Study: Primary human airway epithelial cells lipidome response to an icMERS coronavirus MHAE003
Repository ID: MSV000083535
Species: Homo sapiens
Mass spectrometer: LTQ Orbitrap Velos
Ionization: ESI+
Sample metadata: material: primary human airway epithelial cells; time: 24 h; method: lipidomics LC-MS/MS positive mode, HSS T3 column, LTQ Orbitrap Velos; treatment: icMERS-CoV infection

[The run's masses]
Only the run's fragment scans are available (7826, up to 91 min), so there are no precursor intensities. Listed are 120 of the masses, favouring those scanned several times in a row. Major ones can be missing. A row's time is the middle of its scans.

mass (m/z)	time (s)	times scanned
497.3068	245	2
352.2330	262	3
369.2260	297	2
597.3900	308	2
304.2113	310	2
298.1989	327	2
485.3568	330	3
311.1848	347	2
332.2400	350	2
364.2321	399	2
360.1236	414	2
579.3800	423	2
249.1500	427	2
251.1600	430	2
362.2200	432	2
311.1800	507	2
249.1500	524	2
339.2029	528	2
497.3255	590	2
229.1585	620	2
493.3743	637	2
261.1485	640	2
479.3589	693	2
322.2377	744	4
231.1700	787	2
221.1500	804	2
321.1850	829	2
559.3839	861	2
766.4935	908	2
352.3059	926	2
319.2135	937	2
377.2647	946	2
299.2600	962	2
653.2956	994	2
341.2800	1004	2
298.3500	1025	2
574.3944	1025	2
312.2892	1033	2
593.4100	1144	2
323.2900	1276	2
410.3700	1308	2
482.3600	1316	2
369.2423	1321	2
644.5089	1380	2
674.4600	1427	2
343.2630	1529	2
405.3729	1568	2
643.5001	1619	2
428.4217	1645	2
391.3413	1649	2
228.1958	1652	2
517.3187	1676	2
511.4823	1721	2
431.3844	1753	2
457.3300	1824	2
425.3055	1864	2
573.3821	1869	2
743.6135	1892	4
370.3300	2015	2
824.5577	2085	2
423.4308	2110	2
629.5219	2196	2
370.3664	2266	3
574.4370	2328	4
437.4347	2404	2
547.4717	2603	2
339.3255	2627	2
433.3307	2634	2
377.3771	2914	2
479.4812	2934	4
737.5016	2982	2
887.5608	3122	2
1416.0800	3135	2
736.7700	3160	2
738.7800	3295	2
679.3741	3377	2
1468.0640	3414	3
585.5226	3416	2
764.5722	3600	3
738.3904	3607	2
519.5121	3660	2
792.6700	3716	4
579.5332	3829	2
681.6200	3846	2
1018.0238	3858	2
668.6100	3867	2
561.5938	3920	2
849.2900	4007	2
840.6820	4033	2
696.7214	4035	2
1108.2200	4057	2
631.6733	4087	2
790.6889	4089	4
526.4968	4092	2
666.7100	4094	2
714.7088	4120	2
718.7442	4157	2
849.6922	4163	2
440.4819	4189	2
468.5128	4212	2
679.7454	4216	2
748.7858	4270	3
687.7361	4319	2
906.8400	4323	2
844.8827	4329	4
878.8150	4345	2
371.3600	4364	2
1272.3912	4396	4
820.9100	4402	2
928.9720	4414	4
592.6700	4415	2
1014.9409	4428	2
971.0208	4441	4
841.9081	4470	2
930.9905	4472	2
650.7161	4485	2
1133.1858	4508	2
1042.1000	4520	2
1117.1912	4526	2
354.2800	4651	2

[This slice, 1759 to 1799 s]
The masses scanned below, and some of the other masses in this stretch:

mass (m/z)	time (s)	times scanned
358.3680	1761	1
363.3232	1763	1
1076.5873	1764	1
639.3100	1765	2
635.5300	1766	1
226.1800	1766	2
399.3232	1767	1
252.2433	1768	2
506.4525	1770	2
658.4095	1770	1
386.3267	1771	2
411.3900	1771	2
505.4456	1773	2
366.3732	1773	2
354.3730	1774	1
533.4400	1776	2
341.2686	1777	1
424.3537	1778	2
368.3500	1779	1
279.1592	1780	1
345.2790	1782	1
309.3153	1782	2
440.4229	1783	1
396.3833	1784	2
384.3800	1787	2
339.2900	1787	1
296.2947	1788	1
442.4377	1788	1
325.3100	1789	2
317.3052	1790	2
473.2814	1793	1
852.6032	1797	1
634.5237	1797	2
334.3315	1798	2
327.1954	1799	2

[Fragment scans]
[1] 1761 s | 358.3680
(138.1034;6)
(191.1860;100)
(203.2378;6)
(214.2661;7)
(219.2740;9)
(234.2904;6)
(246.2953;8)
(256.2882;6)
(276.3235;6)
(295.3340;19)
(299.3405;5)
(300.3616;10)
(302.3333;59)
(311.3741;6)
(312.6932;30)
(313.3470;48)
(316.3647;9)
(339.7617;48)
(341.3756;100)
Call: Best ion formula, uncertain: C22H48NO2+. Much of the strong signal is not assigned to this ion.

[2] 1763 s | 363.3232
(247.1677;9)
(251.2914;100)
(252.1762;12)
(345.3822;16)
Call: Best ion formula, uncertain: C22H44NaO2+. Another ion of the same compound would help confirm this.

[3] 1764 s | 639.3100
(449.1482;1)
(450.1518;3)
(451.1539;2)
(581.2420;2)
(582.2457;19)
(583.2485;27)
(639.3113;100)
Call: Neutral losses: C4H8 to 583.2485. Formula: undetermined. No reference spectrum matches.

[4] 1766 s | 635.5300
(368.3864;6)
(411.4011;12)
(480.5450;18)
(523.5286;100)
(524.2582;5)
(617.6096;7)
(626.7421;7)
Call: Likely inorganic or metal-containing ion. Confidence 0.65.

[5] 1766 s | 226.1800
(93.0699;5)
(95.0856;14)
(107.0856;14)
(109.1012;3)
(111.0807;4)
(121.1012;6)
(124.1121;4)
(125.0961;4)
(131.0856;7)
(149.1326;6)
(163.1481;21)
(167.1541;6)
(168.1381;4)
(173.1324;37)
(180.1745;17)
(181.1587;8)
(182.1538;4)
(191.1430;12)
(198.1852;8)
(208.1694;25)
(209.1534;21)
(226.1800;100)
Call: The ion is C13H24NO2+. Confidence 1.00.
Peak assignments:
- 93.0699 C7H9+ (C6H15NO2 lost)
- 95.0856 C7H11+ (C6H13NO2 lost)
- 107.0856 C8H11+ (C5H13NO2 lost)
- 109.1012 C8H13+ (C5H11NO2 lost)
- 111.0807 C7H11O+ (C6H13NO lost)
- 121.1012 C9H13+ (C4H11NO2 lost)
- 124.1121 C8H14N+ (C5H10O2 lost)
- 125.0961 C8H13O+ (C5H11NO lost)
- 131.0856 C10H11+
- 149.1326 C11H17+ (C2H7NO2 lost)
- 163.1481 C12H19+ (CH5NO2 lost)
- 168.1381 C10H18NO+ (C3H6O lost)
- 173.1324 C13H17+ (2 H2O + NH3 lost)
- 180.1745 C12H22N+ (CH2O2 lost)
- 181.1587 C12H21O+ (CH3NO lost)
- 182.1538 C11H20NO+ (C2H4O lost)
- 191.1430 C13H19O+ (H2O + NH3 lost)
- 198.1852 C12H24NO+ (CO lost)
- 208.1694 C13H22NO+ (H2O lost)
- 209.1534 C13H21O2+ (NH3 lost)
- 226.1800 C13H24NO2+ (precursor)

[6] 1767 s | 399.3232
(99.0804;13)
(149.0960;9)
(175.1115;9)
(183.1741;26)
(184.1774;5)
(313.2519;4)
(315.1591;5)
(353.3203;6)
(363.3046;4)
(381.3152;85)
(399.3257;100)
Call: Best ion formula, uncertain: C27H43O2+. Confidence 0.80.
Peak assignments:
- 99.0804 C6H11O+
- 149.0960 C10H13O+
- 175.1115 C12H15O+
- 183.1741 C12H23O+
- 313.2519 C22H33O+ (C5H10O lost)
- 353.3203 C26H41+ (CH2O2 lost)
- 363.3046 C27H39+ (2 H2O lost)
- 381.3152 C27H41O+ (H2O lost)
- 399.3257 C27H43O2+ (precursor)

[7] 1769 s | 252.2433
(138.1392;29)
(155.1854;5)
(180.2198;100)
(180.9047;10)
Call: The ion is C15H30N3+. A better scan would help confirm this. Much of the strong signal is not assigned to this ion.

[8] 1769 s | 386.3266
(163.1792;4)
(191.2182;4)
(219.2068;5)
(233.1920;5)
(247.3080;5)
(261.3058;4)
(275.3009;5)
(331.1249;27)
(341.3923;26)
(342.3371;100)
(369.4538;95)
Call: Best ion formula, uncertain: C22H44NO4+. Much of the strong signal is not assigned to this ion.

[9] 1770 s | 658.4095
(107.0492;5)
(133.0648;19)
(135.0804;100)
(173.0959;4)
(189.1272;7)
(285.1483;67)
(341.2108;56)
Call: Ion C41H56NO6+, likely [M+NH4]+ of C41H52O6; structure open. Confidence 0.87.
Peak assignments:
- 107.0492 C7H7O+
- 133.0648 C9H9O+
- 135.0804 C9H11O+
- 173.0959 C12H13O+
- 189.1272 C13H17O+
- 285.1483 C18H21O3+
- 341.2108 C22H29O3+
Ranked candidates for C41H52O6 [M+NH4]+:
- CC(C)(C)c1ccc(OCC(O)COc2ccc(C(C)(C)c3ccc(OCC(O)COc4ccc(C(C)(C)C)cc4)cc3)cc2)cc1 (in silico), p=0.22
- none of these, p=0.78

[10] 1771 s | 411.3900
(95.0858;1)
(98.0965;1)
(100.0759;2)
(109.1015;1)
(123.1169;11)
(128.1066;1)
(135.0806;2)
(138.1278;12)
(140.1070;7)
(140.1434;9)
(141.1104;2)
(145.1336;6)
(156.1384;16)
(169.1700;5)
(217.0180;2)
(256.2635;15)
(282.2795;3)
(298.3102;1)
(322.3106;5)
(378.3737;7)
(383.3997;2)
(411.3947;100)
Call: Fragments with one fitting formula: 169.1700 C10H21N2+, 140.1434 C9H18N+, 138.1278 C9H16N+, 135.0806 C9H11O+, 123.1169 C9H15+, 109.1015 C8H13+, 100.0759 C5H10NO+, 98.0965 C6H12N+, 95.0858 C7H11+. Formula: undetermined. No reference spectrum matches.

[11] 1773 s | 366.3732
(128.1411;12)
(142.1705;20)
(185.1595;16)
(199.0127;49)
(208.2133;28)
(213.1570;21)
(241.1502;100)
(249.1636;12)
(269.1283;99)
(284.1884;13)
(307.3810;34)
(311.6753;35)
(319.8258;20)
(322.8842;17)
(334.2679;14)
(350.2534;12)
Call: The ion is C24H48NO+. A better scan would help confirm this. Much of the strong signal is not assigned to this ion.

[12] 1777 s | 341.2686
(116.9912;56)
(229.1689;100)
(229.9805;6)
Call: Best ion formula, uncertain: C20H37O4+. A better scan would help confirm this. Much of the strong signal is not assigned to this ion.

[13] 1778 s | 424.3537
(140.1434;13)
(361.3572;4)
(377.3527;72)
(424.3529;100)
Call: Fragments with one fitting formula: 140.1434 C9H18N+. Ranked ion formulas (unconfirmed): C24H46N3O3+, score 0.09. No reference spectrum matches.

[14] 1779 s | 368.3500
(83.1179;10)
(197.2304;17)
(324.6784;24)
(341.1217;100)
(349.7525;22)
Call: Best ion formula, uncertain: C23H46NO2+. A better scan would help confirm this. Much of the strong signal is not assigned to this ion.

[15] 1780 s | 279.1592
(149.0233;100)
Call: Tentatively Dibutyl phthalate, CCCCOC(=O)c1ccccc1C(=O)OCCCC or a related isomer (C16H22O4, [M+H]+). Confidence 0.52. Likely class: Benzene and substituted derivatives.
Peak assignments:
- 149.0233 C8H5O3+ (C8H18O lost)

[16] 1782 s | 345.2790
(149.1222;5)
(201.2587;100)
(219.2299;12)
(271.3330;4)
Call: Best ion formula, uncertain: C23H37O2+. A better scan would help confirm this.

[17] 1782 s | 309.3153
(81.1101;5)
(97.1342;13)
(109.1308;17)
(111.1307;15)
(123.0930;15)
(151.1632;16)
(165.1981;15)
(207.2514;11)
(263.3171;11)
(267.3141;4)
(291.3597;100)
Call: The ion is C21H41O+. A better scan would help confirm this. Much of the strong signal is not assigned to this ion.

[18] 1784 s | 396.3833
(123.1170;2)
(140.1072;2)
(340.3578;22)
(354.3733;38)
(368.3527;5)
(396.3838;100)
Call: The ion is C25H50NO2+. Confidence 0.98.
Peak assignments:
- 123.1170 C9H15+
- 140.1072 C8H14NO+
- 340.3578 C22H46NO+ (C3H4O lost)
- 354.3733 C23H48NO+ (C2H2O lost)
- 368.3527 C23H46NO2+ (C2H4 lost)
- 396.3838 C25H50NO2+ (precursor)

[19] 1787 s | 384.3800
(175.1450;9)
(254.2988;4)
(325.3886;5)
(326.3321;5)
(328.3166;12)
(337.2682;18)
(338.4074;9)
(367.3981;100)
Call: Best ion formula, uncertain: C24H50NO2+. A better scan would help confirm this.

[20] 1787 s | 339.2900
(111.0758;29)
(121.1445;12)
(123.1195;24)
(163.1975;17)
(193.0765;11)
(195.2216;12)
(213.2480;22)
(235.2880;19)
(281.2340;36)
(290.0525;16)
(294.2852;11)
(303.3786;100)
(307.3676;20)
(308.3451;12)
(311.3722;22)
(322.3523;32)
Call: Best ion formula, uncertain: C21H39O3+. A better scan would help confirm this.

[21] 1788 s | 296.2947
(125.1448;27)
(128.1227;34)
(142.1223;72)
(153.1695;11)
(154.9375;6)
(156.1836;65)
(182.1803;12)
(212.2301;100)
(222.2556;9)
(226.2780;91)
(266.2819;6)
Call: The ion is C19H38NO+. A better scan would help confirm this. Much of the strong signal is not assigned to this ion.

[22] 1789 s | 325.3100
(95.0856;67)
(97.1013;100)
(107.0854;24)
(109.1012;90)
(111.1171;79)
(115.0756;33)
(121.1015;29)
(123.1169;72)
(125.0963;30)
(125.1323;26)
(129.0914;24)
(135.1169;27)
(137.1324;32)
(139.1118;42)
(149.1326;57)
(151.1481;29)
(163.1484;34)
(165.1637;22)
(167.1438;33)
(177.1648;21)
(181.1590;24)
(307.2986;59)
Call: Ion C21H41O2+, likely [M+H]+ of C21H40O2; structure open. Confidence 0.91.
Peak assignments:
- 95.0856 C7H11+
- 97.1013 C7H13+
- 107.0854 C8H11+
- 109.1012 C8H13+
- 111.1171 C8H15+
- 115.0756 C6H11O2+
- 121.1015 C9H13+
- 123.1169 C9H15+
- 125.0963 C8H13O+
- 125.1323 C9H17+
- 129.0914 C7H13O2+ (C14H28 lost)
- 135.1169 C10H15+
- 137.1324 C10H17+ (C11H24O2 lost)
- 139.1118 C9H15O+ (C12H26O lost)
- 149.1326 C11H17+
- 151.1481 C11H19+ (C10H22O2 lost)
- 163.1484 C12H19+
- 165.1637 C12H21+ (C9H20O2 lost)
- 167.1438 C11H19O+ (C10H22O lost)
- 177.1648 C13H21+
- 181.1590 C12H21O+ (C9H20O lost)
- 307.2986 C21H39O+ (H2O lost)

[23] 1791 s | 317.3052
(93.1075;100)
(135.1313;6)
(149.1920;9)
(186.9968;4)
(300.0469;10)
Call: Best ion formula, uncertain: C19H41O3+. A better scan would help confirm this. Much of the strong signal is not assigned to this ion.

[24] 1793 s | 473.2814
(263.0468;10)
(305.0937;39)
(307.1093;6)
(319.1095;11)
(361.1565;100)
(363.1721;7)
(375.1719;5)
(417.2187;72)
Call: Ion C28H42O4P+, likely [M+H]+ of C28H41O4P; structure open. Confidence 0.92. Likely class: Organic phosphoric acids and derivatives.
Peak assignments:
- 263.0468 C13H12O4P+
- 305.0937 C16H18O4P+ (C12H24 lost)
- 307.1093 C16H20O4P+ (C12H22 lost)
- 319.1095 C17H20O4P+ (C11H22 lost)
- 361.1565 C20H26O4P+ (C8H16 lost)
- 363.1721 C20H28O4P+ (C8H14 lost)
- 375.1719 C21H28O4P+ (C7H14 lost)
- 417.2187 C24H34O4P+ (C4H8 lost)
Ranked candidates for C28H41O4P [M+H]+:
- CC(C)(C)c1cc2c(c(C(C)(C)C)c1)OP(=O)(O)Oc1c-2cc(C(C)(C)C)cc1C(C)(C)C, p=0.49
- CCCc1cc2c(c(C(C)(C)C)c1)OP(=O)(O)Oc1c(cc(CCC)cc1C(C)(C)C)CC2, p=0.03
- none of these, p=0.48

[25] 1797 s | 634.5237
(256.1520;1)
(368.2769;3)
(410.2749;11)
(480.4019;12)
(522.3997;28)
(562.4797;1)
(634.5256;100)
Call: Likely inorganic or metal-containing ion. A better scan would help confirm this. Confidence 0.78.

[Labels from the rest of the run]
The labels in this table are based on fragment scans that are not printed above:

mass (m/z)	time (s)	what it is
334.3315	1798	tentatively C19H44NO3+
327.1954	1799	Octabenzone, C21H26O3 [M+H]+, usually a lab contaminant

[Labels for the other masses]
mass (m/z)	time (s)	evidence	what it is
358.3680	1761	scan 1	tentatively C22H48NO2+ (the spectrum may be mixed)
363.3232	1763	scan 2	tentatively C22H44NaO2+
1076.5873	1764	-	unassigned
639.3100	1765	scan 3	unassigned
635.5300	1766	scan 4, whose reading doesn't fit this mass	unassigned
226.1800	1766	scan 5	C13H24NO2+
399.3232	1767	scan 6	tentatively C27H43O2+
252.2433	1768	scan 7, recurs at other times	probably C15H30N3+ (the spectrum may be mixed) (perhaps background, or a peak's tail)
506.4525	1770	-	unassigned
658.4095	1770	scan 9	probably C41H52O6 [M+NH4]+
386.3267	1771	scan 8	tentatively C22H44NO4+ (the spectrum may be mixed)
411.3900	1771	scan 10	unassigned
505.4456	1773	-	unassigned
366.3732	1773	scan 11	probably C24H48NO+ (the spectrum may be mixed)
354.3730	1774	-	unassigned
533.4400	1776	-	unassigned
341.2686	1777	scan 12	tentatively C20H37O4+ (the spectrum may be mixed)
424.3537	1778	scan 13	unassigned
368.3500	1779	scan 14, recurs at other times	tentatively C23H46NO2+ (the spectrum may be mixed) (perhaps background, or a peak's tail)
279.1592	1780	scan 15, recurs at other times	tentatively Dibutyl phthalate or an isomer, C16H22O4 [M+H]+, usually a lab contaminant (perhaps background, or a peak's tail)
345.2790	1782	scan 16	tentatively C23H37O2+
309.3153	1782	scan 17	probably C21H41O+ (the spectrum may be mixed)
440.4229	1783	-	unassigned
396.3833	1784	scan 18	C25H50NO2+
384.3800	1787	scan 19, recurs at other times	tentatively C24H50NO2+ (perhaps background, or a peak's tail)
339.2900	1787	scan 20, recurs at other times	tentatively C21H39O3+ (perhaps background, or a peak's tail)
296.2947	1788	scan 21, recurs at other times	probably C19H38NO+ (the spectrum may be mixed) (perhaps background, or a peak's tail)
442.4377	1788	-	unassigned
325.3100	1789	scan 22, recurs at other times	probably C21H40O2 [M+H]+ (perhaps background, or a peak's tail)
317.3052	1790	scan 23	tentatively C19H41O3+ (the spectrum may be mixed)
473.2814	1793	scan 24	probably C28H41O4P [M+H]+
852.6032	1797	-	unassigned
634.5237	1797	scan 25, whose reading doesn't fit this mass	unassigned